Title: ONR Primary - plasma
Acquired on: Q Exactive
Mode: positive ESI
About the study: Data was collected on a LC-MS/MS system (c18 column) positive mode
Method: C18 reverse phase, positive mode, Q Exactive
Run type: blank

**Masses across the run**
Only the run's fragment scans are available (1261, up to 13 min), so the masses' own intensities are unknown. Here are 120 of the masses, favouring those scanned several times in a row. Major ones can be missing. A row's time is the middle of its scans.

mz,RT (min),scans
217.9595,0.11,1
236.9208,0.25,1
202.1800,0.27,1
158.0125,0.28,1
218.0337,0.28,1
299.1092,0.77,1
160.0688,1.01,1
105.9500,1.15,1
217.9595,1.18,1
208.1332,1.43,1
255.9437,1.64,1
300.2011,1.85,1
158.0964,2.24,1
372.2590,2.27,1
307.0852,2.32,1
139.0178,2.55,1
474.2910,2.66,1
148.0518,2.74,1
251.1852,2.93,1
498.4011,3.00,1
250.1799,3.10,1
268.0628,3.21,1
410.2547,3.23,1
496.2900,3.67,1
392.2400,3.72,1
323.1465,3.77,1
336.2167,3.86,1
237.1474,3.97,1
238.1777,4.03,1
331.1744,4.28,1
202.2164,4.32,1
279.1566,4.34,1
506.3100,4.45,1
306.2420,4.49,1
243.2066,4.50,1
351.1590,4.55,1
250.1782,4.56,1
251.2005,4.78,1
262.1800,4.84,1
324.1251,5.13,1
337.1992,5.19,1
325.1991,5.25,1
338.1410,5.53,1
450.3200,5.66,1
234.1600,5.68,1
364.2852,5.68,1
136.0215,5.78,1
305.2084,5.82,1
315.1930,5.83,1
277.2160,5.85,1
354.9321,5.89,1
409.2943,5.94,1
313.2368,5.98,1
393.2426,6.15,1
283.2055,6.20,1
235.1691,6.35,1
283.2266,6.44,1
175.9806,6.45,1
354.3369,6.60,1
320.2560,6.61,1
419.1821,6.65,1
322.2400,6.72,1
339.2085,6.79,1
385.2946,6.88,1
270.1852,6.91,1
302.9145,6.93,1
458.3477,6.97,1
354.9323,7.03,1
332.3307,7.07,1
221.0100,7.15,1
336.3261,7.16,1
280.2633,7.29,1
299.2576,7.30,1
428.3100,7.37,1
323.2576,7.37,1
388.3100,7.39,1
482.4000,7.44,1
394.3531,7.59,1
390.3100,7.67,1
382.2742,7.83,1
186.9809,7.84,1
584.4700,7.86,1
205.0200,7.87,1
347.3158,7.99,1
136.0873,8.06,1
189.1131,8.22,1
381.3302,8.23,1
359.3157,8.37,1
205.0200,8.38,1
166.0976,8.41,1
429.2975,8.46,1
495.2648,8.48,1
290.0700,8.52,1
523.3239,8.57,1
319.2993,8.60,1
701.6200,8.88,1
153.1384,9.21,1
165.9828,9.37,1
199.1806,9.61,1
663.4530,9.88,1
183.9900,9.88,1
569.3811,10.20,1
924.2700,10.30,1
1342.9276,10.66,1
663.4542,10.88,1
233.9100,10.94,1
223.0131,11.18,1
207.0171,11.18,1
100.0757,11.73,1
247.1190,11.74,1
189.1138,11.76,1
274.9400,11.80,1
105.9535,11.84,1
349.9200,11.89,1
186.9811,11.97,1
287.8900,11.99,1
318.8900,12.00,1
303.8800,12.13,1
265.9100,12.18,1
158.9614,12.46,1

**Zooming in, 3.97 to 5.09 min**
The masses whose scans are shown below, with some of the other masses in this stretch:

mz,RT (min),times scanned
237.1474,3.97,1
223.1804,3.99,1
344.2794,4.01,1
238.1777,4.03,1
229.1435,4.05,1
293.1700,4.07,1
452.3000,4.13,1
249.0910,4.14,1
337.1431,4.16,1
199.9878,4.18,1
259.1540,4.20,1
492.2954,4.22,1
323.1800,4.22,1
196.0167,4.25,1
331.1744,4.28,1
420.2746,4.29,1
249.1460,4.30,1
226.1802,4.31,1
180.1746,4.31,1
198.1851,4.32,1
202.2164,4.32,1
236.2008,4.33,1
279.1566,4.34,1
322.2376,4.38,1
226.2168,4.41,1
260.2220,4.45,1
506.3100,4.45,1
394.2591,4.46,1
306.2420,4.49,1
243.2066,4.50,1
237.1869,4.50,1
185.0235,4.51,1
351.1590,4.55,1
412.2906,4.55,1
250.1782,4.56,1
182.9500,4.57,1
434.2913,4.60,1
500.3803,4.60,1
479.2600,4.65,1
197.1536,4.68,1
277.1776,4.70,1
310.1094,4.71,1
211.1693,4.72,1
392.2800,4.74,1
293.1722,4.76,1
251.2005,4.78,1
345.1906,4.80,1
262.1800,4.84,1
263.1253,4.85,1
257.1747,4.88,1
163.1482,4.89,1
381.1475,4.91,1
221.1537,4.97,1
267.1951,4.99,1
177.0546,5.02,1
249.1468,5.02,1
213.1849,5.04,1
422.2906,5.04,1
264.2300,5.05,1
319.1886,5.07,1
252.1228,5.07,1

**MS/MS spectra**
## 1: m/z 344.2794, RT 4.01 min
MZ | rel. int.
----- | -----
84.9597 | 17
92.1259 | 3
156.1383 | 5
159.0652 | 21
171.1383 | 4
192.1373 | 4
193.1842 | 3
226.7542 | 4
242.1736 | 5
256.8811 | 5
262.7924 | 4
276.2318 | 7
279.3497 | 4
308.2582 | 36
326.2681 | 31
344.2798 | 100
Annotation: Ion formula C19H38NO4+; adduct and structure open.
Assigned peaks: 156.1383 C9H18NO+; 159.0652 C7H11O4+; 171.1383 C10H19O2+; 276.2318 C18H30NO+; 308.2582 C19H34NO2+ loss of 2 H2O; 326.2681 C19H36NO3+ loss of H2O; 344.2798 precursor

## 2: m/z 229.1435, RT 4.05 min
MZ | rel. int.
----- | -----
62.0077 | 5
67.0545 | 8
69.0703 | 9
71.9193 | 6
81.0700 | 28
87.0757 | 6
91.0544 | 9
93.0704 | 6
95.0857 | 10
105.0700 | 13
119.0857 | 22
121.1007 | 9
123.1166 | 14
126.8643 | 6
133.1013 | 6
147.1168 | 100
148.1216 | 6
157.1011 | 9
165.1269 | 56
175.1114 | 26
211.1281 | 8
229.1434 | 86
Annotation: Tentative: FA 12:2;O2 (C12H20O4, [M+H]+). The places of the oxygens and of any double bond are not determined.
Assigned peaks: 67.0545 C5H7+; 69.0703 C5H9+; 81.0700 C6H9+; 91.0544 C7H7+; 93.0704 C7H9+; 95.0857 C7H11+; 105.0700 C8H9+; 119.0857 C9H11+; 121.1007 C9H13+; 123.1166 C9H15+; 133.1013 C10H13+; 147.1168 C11H15+; 157.1011 C12H13+; 165.1269 C11H17O+ loss of CH2O2 + H2O; 175.1114 C12H15O+ loss of 3 H2O; 229.1434 precursor

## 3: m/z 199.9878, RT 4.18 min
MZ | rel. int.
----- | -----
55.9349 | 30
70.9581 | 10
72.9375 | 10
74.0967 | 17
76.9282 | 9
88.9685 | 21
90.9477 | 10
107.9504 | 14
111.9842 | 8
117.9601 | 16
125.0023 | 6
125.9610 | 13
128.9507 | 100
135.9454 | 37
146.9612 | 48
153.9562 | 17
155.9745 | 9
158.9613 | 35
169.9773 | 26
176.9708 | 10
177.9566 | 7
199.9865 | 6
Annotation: Likely inorganic or metal-containing ion.

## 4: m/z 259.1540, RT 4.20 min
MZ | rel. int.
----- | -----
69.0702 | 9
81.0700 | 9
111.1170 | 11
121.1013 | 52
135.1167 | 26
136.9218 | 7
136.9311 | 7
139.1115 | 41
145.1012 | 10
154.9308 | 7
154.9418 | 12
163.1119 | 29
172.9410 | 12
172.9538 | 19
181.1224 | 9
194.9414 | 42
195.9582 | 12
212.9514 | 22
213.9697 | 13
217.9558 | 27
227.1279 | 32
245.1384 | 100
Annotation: C13H23O5+; most likely C13H22O5 as [M+H]+. No structure assigned.
Assigned peaks: 69.0702 C5H9+; 81.0700 C6H9+; 111.1170 C8H15+; 121.1013 C9H13+; 135.1167 C10H15+; 139.1115 C9H15O+; 145.1012 C11H13+; 163.1119 C11H15O+; 181.1224 C11H17O2+ loss of C2H6O3; 227.1279 C12H19O4+ loss of CH4O; 245.1384 C12H21O5+ loss of CH2

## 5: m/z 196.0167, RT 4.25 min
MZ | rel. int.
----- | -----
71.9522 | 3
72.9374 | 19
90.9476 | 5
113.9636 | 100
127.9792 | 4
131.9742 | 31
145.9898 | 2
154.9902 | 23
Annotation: Likely inorganic or metal-containing ion.

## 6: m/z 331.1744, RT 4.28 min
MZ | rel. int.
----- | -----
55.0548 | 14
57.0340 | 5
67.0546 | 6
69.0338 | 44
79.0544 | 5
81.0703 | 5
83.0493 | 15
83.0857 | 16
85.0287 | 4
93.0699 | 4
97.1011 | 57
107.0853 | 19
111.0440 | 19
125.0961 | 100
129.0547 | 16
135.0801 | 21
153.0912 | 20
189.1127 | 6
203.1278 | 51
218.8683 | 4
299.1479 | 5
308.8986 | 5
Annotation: C16H27O7+; most likely C16H26O7 as [M+H]+. No structure assigned.
Candidates for C16H26O7 [M+H]+, with the chance of each: COC(=O)CCCCCCCC(=O)OC1COC2C(O)COC12 (in silico) (19%); not listed (81%)
Assigned peaks: 55.0548 C4H7+; 57.0340 C3H5O+; 67.0546 C5H7+; 69.0338 C4H5O+; 79.0544 C6H7+; 81.0703 C6H9+; 83.0493 C5H7O+; 83.0857 C6H11+; 85.0287 C4H5O2+; 97.1011 C7H13+; 107.0853 C8H11+; 111.0440 C6H7O2+; 125.0961 C8H13O+; 129.0547 C6H9O3+; 135.0801 C9H11O+; 153.0912 C9H13O2+; 189.1127 C9H17O4+; 203.1278 C10H19O4+; 299.1479 C15H23O6+ loss of CH4O

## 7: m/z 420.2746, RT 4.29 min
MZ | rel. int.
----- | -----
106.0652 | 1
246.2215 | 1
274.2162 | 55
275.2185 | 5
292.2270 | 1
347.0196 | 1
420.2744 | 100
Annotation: Best ion formula, uncertain: C24H38NO5+. This scan alone may not settle the call.
Assigned peaks: 274.2162 C18H28NO+; 420.2744 precursor

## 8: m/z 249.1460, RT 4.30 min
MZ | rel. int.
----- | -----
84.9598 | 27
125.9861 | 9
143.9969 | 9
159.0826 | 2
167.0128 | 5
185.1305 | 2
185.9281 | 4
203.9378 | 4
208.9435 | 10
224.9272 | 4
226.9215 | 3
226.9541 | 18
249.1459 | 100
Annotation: Ion formula C13H22NaO3+; adduct and structure open. Another ion of the same compound would help confirm this.

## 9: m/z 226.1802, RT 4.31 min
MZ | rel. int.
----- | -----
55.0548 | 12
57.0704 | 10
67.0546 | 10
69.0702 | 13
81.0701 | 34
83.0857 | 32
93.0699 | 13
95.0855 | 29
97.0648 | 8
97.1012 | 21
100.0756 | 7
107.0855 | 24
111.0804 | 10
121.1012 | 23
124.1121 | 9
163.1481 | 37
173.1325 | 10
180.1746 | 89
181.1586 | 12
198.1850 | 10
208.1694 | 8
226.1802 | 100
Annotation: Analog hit: FA 13:1;O2 | [M+H-H2O]+ | delta -0.9840 | +HN -O. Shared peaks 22, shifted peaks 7. Ion formula C13H24NO2+. Suggests O replaced by NH (such as acid to amide). The link is tentative.
Assigned peaks: 55.0548 C4H7+; 57.0704 C4H9+; 67.0546 C5H7+; 69.0702 C5H9+; 81.0701 C6H9+; 83.0857 C6H11+; 93.0699 C7H9+; 95.0855 C7H11+; 97.0648 C6H9O+; 97.1012 C7H13+; 100.0756 C5H10NO+; 107.0855 C8H11+; 111.0804 C7H11O+; 121.1012 C9H13+; 124.1121 C8H14N+; 163.1481 C12H19+ loss of CH5NO2; 180.1746 C12H22N+ loss of CH2O2; 181.1586 C12H21O+ loss of CH3NO; 226.1802 precursor

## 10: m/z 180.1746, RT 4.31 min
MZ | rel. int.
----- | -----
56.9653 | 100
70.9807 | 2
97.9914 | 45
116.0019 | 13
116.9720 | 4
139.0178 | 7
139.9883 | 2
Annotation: Ion formula C12H22N+; adduct and structure open. Possibly formed in the source. Much of the strong signal is not assigned to this ion.

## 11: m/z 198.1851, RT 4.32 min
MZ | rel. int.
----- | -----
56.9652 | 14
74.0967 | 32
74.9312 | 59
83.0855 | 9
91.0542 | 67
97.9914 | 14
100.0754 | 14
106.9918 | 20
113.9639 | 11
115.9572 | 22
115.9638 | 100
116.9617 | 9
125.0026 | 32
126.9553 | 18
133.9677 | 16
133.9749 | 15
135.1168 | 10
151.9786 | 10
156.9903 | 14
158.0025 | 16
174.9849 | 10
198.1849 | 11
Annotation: Best ion formula, uncertain: C12H24NO+. Much of the strong signal is not assigned to this ion.

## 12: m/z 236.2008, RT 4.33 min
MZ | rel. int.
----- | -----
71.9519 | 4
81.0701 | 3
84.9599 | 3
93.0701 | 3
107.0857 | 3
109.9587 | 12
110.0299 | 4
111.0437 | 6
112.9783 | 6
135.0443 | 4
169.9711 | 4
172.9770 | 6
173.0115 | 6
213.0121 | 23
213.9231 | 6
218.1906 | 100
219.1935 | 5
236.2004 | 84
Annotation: Ion formula C15H26NO+; adduct and structure open.
Assigned peaks: 218.1906 C15H24N+ loss of H2O; 236.2004 precursor

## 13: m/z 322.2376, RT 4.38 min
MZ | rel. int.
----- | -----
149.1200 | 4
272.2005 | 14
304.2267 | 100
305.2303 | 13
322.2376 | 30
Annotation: C19H32NO3+; most likely C19H31NO3 as [M+H]+. No structure assigned.
Assigned peaks: 272.2005 C18H26NO+; 304.2267 C19H30NO2+ loss of H2O; 322.2376 precursor

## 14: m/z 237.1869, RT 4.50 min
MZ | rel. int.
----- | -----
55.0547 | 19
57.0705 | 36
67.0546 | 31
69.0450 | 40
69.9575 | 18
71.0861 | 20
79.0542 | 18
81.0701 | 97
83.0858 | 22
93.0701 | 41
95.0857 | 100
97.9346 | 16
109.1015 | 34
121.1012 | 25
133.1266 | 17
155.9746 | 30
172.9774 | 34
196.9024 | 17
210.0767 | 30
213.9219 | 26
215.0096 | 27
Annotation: Small ions: 109.1015 C8H13+, 95.0857 C7H11+, 93.0701 C7H9+, 83.0858 C6H11+, 81.0701 C6H9+, 71.0861 C5H11+, 67.0546 C5H7+, 57.0705 C4H9+, 55.0547 C4H7+. Formula: undetermined. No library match.

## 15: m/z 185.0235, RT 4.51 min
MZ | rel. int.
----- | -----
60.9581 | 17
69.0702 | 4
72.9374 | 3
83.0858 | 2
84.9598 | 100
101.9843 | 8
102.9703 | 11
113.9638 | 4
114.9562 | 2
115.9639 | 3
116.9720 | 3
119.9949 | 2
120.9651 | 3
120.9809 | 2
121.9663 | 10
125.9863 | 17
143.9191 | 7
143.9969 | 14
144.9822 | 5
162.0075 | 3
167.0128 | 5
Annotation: Likely inorganic or metal-containing ion.

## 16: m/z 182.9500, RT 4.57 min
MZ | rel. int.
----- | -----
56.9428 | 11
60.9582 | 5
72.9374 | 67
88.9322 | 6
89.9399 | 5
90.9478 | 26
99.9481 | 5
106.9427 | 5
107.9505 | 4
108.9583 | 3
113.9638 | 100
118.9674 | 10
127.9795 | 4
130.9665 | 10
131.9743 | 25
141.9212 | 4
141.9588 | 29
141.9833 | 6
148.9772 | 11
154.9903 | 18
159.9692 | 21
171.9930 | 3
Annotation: Likely inorganic or metal-containing ion.

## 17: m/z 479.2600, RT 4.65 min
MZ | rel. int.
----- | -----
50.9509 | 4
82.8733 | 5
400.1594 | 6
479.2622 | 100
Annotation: Best ion formula, uncertain: C24H40NaO8+. This scan alone may not settle the call.

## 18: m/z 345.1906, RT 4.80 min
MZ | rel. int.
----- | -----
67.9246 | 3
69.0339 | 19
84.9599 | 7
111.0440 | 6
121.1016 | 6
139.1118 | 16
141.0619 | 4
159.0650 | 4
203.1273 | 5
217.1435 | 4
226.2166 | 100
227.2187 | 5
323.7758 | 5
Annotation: Small ions: 139.1118 C9H15O+, 121.1016 C9H13+, 111.0440 C6H7O2+, 69.0339 C4H5O+. Formula: undetermined. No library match.

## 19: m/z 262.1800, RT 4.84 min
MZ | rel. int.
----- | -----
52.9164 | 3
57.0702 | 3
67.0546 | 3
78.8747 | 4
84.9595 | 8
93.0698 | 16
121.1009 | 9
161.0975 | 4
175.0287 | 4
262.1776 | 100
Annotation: Small ions: 121.1009 C9H13+, 93.0698 C7H9+, 67.0546 C5H7+, 57.0702 C4H9+. Formula: undetermined. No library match.

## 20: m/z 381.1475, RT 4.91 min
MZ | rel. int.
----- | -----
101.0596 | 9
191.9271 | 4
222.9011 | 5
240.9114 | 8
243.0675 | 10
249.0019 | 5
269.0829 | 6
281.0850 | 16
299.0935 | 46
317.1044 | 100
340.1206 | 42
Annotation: Small ions: 101.0596 C5H9O2+. Ranked ion formulas (unconfirmed): C20H22N4O2P+, score 0.12. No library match.

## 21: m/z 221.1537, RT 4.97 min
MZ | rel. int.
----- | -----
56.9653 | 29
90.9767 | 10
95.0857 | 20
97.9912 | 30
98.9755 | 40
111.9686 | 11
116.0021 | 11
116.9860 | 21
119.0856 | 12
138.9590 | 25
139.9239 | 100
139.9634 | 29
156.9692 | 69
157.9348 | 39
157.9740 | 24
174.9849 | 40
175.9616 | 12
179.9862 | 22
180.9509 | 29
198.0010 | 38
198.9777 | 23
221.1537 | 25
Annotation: Ion formula C14H21O2+; adduct and structure open. This scan alone may not settle the call. Much of the strong signal is not assigned to this ion.

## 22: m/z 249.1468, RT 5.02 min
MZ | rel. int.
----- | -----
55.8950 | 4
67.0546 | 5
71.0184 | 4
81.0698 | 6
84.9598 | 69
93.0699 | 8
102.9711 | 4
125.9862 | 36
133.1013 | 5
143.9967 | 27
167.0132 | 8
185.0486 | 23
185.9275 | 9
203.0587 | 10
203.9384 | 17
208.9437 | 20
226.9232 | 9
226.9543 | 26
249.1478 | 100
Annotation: Small ions: 133.1013 C10H13+, 93.0699 C7H9+, 81.0698 C6H9+, 67.0546 C5H7+. Formula: undetermined. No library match.

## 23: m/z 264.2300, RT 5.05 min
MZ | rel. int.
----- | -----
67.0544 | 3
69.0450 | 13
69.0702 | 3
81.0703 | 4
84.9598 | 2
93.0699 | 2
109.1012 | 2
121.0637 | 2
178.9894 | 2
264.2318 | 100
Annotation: Small ions: 69.0702 C5H9+. Formula: undetermined. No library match.

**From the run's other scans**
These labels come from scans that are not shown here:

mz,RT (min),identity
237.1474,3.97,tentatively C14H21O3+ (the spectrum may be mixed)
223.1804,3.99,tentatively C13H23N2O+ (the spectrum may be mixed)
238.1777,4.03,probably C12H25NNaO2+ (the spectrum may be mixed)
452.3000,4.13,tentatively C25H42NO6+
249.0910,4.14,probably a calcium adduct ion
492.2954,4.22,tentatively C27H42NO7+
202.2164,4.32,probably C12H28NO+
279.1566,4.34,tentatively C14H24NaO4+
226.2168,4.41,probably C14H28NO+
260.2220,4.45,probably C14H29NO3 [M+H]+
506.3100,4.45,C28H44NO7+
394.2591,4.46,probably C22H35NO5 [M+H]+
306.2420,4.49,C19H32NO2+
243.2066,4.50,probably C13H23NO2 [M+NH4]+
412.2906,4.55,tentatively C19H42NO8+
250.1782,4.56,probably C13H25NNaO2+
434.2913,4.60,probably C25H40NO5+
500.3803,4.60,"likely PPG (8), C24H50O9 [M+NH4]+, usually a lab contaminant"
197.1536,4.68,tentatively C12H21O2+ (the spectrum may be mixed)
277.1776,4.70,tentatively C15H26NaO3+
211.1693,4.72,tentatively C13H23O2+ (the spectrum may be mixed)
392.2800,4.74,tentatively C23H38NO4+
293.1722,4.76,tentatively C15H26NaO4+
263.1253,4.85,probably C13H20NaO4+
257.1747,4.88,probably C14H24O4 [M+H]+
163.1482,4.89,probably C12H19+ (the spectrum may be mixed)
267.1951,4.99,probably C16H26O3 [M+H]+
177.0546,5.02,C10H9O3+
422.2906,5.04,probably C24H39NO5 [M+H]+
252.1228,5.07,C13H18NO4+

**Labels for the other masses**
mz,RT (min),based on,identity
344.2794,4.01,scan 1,C19H38NO4+
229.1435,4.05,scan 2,"tentatively FA 12:2;O2 or an isomer, C12H20O4 [M+H]+"
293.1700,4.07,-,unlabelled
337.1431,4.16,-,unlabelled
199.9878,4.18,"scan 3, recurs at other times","probably an inorganic or metal-containing ion (perhaps background, or a peak's tail)"
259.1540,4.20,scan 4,probably C13H22O5 [M+H]+
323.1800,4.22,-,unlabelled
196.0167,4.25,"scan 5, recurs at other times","probably an inorganic or metal-containing ion (perhaps background, or a peak's tail)"
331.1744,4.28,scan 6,probably C16H26O7 [M+H]+
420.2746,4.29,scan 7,tentatively C24H38NO5+
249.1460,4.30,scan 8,probably C13H22NaO3+
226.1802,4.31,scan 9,C13H24NO2+
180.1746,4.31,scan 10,probably C12H22N+ (the spectrum may be mixed)
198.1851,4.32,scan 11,tentatively C12H24NO+ (the spectrum may be mixed)
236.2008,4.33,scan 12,C15H26NO+
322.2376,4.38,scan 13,probably C19H31NO3 [M+H]+
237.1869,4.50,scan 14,unlabelled
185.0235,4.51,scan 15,probably an inorganic or metal-containing ion
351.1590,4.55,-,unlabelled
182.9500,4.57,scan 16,probably an inorganic or metal-containing ion
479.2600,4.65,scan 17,tentatively C24H40NaO8+
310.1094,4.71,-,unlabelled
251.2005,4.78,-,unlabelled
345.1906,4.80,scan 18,unlabelled
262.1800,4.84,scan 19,unlabelled
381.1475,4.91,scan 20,unlabelled
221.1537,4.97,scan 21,probably C14H21O2+ (the spectrum may be mixed)
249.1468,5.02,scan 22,unlabelled
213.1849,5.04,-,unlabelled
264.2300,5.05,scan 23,unlabelled
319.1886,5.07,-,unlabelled